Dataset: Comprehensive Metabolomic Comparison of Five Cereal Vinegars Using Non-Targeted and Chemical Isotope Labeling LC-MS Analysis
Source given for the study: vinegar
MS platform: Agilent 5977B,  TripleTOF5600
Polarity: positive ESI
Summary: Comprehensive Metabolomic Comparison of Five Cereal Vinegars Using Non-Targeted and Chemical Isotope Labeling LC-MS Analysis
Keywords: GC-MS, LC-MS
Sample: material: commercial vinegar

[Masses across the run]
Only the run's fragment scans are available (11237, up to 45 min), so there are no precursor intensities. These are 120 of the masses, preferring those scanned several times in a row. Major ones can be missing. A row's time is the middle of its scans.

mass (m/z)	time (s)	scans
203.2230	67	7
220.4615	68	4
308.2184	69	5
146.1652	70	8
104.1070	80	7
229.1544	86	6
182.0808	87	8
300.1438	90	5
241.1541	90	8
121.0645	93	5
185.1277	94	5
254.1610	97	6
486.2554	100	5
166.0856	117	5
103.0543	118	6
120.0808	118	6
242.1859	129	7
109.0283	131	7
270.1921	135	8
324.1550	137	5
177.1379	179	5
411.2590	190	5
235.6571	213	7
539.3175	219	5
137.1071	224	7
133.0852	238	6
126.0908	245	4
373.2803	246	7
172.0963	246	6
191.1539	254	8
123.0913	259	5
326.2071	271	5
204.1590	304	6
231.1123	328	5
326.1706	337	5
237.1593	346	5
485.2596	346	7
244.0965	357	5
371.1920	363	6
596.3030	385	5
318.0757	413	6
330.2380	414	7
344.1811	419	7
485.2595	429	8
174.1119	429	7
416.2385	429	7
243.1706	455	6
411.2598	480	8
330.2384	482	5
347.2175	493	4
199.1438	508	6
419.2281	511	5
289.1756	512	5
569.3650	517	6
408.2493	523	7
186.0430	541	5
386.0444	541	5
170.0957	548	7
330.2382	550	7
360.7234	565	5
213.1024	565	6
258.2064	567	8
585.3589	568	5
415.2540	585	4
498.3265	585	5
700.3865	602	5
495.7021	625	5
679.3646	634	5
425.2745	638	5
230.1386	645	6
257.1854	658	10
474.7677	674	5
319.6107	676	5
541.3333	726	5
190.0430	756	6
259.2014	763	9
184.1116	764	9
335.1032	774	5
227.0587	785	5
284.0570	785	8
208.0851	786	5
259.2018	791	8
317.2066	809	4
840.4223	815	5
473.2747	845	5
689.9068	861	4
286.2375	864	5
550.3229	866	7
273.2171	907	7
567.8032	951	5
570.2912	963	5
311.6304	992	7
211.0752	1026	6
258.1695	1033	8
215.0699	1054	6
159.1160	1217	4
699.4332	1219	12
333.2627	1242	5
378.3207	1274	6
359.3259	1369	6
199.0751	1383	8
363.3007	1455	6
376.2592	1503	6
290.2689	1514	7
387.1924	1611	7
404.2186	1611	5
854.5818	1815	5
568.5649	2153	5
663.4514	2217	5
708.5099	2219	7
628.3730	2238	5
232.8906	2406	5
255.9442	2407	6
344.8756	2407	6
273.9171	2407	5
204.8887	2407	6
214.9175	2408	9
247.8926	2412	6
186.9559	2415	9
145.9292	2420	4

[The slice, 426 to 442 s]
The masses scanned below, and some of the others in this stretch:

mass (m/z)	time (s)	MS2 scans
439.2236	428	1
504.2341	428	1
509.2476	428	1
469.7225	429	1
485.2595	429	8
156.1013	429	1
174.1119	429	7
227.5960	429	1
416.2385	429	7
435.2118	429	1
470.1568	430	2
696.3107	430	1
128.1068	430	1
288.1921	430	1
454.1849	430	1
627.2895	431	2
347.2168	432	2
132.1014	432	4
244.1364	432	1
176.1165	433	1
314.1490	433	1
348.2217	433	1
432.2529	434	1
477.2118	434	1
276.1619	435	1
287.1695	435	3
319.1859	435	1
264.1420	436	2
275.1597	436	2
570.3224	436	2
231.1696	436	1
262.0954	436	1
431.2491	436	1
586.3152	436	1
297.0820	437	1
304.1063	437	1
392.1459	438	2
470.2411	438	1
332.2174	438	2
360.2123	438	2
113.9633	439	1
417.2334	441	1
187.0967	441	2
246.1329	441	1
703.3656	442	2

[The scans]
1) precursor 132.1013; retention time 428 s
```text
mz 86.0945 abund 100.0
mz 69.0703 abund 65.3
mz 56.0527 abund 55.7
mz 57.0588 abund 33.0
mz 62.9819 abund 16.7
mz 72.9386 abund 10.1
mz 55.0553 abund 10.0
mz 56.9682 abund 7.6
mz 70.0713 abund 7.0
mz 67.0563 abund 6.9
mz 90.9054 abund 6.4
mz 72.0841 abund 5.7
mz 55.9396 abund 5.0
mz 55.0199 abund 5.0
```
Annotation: Ion formula C6H14NO2+; adduct and structure open. This scan alone may not settle the call.

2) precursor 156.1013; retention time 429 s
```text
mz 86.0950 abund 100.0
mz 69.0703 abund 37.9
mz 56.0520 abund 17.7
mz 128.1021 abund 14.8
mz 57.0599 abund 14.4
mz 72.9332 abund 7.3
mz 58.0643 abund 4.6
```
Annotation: Ion formula C8H14NO2+; adduct and structure open. This ion alone may not settle the call.

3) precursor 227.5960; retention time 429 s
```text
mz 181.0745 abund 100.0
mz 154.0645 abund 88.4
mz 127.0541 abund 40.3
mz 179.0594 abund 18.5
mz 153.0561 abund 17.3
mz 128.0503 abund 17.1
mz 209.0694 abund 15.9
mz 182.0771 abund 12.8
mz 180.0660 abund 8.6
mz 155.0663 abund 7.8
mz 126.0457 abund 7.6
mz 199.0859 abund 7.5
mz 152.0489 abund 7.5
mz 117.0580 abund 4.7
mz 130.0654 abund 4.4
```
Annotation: No annotation.

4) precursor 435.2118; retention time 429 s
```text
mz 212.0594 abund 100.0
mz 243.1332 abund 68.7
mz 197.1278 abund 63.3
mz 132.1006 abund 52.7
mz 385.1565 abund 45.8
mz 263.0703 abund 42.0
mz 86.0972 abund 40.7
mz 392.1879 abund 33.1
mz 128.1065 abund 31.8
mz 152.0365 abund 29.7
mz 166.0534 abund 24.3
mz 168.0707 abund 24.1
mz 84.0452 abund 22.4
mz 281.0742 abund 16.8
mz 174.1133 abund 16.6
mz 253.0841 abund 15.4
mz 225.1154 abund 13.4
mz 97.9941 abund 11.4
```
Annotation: Fragments with one fitting formula: 86.0972 C5H12N+, 84.0452 C4H6NO+.

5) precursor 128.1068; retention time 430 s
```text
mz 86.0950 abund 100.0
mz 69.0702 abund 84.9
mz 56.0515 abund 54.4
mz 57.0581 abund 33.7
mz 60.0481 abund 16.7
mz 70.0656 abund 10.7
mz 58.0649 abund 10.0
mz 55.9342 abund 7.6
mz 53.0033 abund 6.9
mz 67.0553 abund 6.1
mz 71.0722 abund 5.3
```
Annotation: Ion formula C7H14NO+; adduct and structure open.

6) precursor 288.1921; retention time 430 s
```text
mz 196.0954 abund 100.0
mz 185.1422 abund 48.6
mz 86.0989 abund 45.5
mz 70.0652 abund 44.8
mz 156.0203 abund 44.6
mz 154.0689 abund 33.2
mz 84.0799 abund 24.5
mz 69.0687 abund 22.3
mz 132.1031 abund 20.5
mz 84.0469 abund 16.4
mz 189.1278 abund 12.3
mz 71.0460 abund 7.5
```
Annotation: Best ion formula, uncertain: C13H26N3O4+. The call may need more than this one scan.

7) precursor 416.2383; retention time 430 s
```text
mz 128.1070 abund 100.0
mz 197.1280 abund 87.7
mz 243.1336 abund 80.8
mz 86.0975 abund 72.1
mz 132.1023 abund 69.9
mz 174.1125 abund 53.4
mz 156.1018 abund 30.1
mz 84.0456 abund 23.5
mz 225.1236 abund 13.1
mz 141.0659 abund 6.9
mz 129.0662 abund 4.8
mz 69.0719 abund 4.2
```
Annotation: C19H34N3O7+; most likely C19H33N3O7 as [M+H]+. No structure assigned. (p = 0.81).
Assigned peaks: 84.0456: C4H6NO+; 86.0975: C5H12N+; 128.1070: C7H14NO+; 129.0662: C5H9N2O2+; 132.1023: C6H14NO2+; 141.0659: C6H9N2O2+; 156.1018: C8H14NO2+; 174.1125: C8H16NO3+; 197.1280: C10H17N2O2+; 225.1236: C11H17N2O3+; 243.1336: C11H19N2O4+

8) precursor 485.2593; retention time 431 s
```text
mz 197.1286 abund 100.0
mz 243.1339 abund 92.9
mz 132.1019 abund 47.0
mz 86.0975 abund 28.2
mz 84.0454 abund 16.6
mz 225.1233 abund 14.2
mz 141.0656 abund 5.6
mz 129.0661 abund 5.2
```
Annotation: Best ion formula, uncertain: C22H37N4O8+. (p = 0.90).
Assigned peaks: 84.0454: C4H6NO+; 86.0975: C5H12N+; 129.0661: C5H9N2O2+; 132.1019: C6H14NO2+; 141.0656: C6H9N2O2+; 197.1286: C10H17N2O2+; 225.1233: C11H17N2O3+; 243.1339: C11H19N2O4+

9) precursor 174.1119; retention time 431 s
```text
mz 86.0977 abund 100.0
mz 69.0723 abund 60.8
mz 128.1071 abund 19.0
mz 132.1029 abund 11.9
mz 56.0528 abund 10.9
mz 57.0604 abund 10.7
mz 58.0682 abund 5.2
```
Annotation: Ion formula C8H16NO3+; adduct and structure open. This ion alone may not settle the call.

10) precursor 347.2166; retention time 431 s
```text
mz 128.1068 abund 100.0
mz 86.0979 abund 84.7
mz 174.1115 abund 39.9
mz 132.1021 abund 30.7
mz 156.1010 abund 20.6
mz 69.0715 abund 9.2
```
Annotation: Ion formula C16H31N2O6+; adduct and structure open. This ion alone may not settle the call.

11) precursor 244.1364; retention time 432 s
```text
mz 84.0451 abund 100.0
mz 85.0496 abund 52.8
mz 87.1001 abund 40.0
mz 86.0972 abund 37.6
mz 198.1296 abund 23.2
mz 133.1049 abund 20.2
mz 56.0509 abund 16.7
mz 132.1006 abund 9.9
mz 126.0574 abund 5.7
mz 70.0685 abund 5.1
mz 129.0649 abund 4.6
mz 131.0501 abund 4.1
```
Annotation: Best ion formula, uncertain: C11H19N2O4+. What was isolated is the M+1 isotope of that ion.

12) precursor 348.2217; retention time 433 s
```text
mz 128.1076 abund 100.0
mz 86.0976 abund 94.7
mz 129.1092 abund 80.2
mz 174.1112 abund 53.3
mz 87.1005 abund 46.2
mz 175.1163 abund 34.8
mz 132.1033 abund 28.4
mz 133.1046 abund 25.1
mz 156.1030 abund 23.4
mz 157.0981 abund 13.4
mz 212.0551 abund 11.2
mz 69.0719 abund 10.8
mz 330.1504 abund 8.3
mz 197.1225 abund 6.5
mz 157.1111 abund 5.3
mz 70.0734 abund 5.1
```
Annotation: Best ion formula, uncertain: C16H31N2O6+. What was isolated is the M+1 isotope of that ion.

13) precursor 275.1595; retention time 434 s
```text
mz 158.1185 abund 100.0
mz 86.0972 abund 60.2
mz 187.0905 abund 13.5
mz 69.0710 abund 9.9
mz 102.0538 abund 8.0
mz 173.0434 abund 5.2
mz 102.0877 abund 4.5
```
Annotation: C12H23N2O5+; most likely C12H22N2O5 as [M+H]+. No structure assigned. (p = 0.98).
Assigned peaks: 69.0710: C5H9+; 86.0972: C5H12N+; 158.1185: C8H16NO2+
Candidates for C12H22N2O5 [M+H]+, with the chance of each: CCC(C)C(NC(=O)C(C)O)C(=O)NC(C)C(=O)O (in silico), p=0.13; something else, p=0.87

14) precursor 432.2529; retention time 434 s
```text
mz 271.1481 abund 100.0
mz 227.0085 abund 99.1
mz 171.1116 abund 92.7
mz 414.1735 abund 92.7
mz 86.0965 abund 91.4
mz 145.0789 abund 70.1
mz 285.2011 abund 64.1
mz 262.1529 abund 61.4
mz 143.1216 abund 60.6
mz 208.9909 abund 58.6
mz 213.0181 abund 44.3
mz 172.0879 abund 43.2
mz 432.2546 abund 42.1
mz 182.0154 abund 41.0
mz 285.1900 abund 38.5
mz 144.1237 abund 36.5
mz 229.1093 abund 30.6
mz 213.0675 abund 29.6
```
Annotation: Fragments with one fitting formula: 144.1237 C5H14N5+, 86.0965 C5H12N+.

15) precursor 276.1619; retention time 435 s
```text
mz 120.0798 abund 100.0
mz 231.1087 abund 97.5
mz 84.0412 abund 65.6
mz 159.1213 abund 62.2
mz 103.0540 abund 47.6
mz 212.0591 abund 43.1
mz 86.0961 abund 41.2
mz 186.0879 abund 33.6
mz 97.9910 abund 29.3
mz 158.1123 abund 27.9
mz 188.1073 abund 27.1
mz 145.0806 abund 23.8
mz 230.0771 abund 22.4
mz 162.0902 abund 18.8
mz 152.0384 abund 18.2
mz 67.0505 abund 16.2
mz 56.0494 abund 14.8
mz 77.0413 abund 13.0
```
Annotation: Best ion formula, uncertain: C12H23N2O5+. What was isolated is the M+1 isotope of that ion.

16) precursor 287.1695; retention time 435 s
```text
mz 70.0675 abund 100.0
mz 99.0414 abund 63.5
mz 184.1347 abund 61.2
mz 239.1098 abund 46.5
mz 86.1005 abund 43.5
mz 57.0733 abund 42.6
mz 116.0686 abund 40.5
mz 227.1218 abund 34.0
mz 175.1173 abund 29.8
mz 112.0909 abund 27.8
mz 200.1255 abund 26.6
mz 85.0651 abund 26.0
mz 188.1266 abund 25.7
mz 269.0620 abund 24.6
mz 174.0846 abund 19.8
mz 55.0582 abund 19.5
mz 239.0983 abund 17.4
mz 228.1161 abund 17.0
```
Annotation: Unknown.

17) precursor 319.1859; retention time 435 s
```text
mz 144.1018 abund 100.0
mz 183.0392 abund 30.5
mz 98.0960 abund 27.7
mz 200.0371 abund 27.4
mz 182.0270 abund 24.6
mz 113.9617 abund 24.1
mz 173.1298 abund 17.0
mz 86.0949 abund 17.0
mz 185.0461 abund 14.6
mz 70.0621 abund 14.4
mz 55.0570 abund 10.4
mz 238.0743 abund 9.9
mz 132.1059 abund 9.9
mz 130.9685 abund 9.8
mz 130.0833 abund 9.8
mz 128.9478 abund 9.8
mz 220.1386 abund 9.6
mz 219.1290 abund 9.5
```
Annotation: Best ion formula, uncertain: C14H27N2O6+.

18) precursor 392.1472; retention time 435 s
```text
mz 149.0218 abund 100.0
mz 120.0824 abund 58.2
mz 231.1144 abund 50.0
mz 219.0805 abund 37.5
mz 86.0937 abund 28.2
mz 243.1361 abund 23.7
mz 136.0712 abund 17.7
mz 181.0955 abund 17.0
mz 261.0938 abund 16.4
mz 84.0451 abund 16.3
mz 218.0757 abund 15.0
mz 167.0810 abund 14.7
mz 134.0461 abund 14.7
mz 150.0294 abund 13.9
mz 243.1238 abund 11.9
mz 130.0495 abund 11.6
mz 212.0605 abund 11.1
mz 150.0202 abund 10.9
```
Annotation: Fragments with one fitting formula: 150.0294 C6H4N3O2+, 130.0495 C5H8NO3+, 84.0451 C4H6NO+.

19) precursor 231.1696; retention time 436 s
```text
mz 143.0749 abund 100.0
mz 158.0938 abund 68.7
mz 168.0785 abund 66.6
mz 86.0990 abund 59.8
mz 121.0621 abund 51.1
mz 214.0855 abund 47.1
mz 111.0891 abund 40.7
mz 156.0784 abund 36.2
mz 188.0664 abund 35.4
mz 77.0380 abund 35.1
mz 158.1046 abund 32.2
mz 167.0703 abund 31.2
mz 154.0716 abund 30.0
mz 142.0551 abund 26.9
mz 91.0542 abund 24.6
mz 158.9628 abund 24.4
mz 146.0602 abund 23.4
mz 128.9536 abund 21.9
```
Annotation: Best ion formula, uncertain: C11H23N2O3+. The call may need more than this one scan. Some main peaks are unassigned, so the spectrum may be mixed.

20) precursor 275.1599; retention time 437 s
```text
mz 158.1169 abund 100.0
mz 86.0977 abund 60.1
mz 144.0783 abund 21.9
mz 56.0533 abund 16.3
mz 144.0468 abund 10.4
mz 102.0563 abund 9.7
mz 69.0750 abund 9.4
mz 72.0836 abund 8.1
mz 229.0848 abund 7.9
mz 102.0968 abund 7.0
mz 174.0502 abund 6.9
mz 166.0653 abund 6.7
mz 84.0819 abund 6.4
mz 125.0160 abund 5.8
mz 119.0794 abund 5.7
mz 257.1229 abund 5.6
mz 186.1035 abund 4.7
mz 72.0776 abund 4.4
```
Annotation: Fragments with one fitting formula: 102.0563 C4H8NO2+, 84.0819 C5H10N+.

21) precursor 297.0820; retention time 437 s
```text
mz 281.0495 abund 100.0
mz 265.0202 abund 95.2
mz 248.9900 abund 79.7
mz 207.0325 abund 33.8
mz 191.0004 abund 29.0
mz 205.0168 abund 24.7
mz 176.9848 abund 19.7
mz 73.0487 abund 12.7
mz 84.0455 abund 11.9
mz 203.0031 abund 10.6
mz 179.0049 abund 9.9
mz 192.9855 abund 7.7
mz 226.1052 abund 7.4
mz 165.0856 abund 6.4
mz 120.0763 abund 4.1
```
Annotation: Reads as siloxane background ion. (p = 0.95)

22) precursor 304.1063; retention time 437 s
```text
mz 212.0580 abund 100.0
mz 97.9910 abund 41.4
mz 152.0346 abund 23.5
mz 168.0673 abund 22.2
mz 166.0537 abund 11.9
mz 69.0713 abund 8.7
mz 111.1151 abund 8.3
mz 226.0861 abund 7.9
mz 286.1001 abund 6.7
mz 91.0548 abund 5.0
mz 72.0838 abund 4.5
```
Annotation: Fragments with one fitting formula: 91.0548 C7H7+.

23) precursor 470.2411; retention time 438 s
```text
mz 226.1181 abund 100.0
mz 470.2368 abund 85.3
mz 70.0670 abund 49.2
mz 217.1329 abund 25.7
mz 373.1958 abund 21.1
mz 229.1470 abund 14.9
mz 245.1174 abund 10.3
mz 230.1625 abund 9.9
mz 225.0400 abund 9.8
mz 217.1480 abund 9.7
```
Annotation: Best ion formula, uncertain: C21H34N5O7+. What was isolated is the M+2 isotope of that ion. (p = 0.67)

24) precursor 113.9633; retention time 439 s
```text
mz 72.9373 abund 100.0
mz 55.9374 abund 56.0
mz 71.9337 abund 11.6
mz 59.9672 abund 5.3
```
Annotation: Reads as inorganic or metal-containing ion. (p = 0.80)

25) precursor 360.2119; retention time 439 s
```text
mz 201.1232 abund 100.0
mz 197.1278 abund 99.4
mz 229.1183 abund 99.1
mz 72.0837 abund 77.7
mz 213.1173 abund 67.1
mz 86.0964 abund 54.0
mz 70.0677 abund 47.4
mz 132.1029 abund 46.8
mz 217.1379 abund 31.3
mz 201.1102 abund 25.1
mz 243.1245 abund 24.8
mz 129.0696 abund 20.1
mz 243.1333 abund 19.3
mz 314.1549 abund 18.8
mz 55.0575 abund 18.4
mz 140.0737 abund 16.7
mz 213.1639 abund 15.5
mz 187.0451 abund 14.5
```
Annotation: C16H30N3O6+; most likely C16H29N3O6 as [M+H]+. No structure assigned. (p = 0.92).
Assigned peaks: 86.0964: C5H12N+; 129.0696: C10H9+; 132.1029: C6H14NO2+; 197.1278: C10H17N2O2+; 201.1232: C9H17N2O3+; 229.1183: C10H17N2O4+; 243.1245: C12H19O5+; 243.1333: C11H19N2O4+
Candidates for C16H29N3O6 [M+H]+, with the chance of each: Val-Glu-Ile, CCC(C)C(NC(=O)C(CCC(=O)O)NC(=O)C(N)C(C)C)C(=O)O, p=0.05; Val-Glu-Leu, CC(C)CC(NC(=O)C(CCC(=O)O)NC(=O)C(N)C(C)C)C(=O)O, p=0.05; something else, p=0.90

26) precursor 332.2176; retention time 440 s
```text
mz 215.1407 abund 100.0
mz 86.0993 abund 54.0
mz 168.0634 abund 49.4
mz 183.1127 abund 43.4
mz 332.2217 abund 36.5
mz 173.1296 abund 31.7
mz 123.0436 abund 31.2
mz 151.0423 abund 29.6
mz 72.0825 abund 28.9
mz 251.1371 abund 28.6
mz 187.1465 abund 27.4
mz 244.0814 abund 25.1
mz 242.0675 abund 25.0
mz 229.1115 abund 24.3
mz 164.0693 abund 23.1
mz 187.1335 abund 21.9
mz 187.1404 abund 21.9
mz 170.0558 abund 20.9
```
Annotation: Best ion formula, uncertain: C15H30N3O5+.

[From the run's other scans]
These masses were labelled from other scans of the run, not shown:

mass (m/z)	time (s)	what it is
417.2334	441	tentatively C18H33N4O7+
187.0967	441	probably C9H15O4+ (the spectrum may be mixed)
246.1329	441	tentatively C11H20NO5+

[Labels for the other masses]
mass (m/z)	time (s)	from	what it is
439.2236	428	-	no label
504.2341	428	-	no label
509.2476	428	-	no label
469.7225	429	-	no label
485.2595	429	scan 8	tentatively C22H37N4O8+
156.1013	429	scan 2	probably C8H14NO2+
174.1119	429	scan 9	probably C8H16NO3+
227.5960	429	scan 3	no label
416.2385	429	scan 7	probably C19H33N3O7 [M+H]+
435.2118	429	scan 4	no label
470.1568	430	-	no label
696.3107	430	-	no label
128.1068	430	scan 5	probably C7H14NO+
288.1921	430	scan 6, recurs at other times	tentatively C13H26N3O4+ (perhaps background, or a peak's tail)
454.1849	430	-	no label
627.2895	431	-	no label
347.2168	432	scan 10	probably C16H31N2O6+
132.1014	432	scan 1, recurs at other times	probably C6H14NO2+ (perhaps background, or a peak's tail)
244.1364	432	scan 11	perhaps an isotope peak of C11H19N2O4+
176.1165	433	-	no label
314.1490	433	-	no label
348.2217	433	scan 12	perhaps an isotope peak of C16H31N2O6+
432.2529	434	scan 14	no label
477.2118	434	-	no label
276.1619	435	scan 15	perhaps an isotope peak of C12H23N2O5+
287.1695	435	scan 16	no label
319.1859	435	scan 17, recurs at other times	tentatively C14H27N2O6+ (perhaps background, or a peak's tail)
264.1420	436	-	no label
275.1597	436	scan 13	probably C12H22N2O5 [M+H]+
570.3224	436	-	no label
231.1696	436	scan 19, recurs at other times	tentatively C11H23N2O3+ (the spectrum may be mixed) (perhaps background, or a peak's tail)
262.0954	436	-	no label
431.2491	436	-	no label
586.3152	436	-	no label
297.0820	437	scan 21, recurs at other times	probably a siloxane background ion (perhaps background, or a peak's tail)
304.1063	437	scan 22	no label
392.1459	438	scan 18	no label
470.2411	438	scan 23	perhaps an isotope peak of C21H34N5O7+
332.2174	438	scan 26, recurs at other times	tentatively C15H30N3O5+ (perhaps background, or a peak's tail)
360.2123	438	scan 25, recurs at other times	probably C16H29N3O6 [M+H]+ (perhaps background, or a peak's tail)
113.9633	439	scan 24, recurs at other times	probably an inorganic or metal-containing ion (perhaps background, or a peak's tail)
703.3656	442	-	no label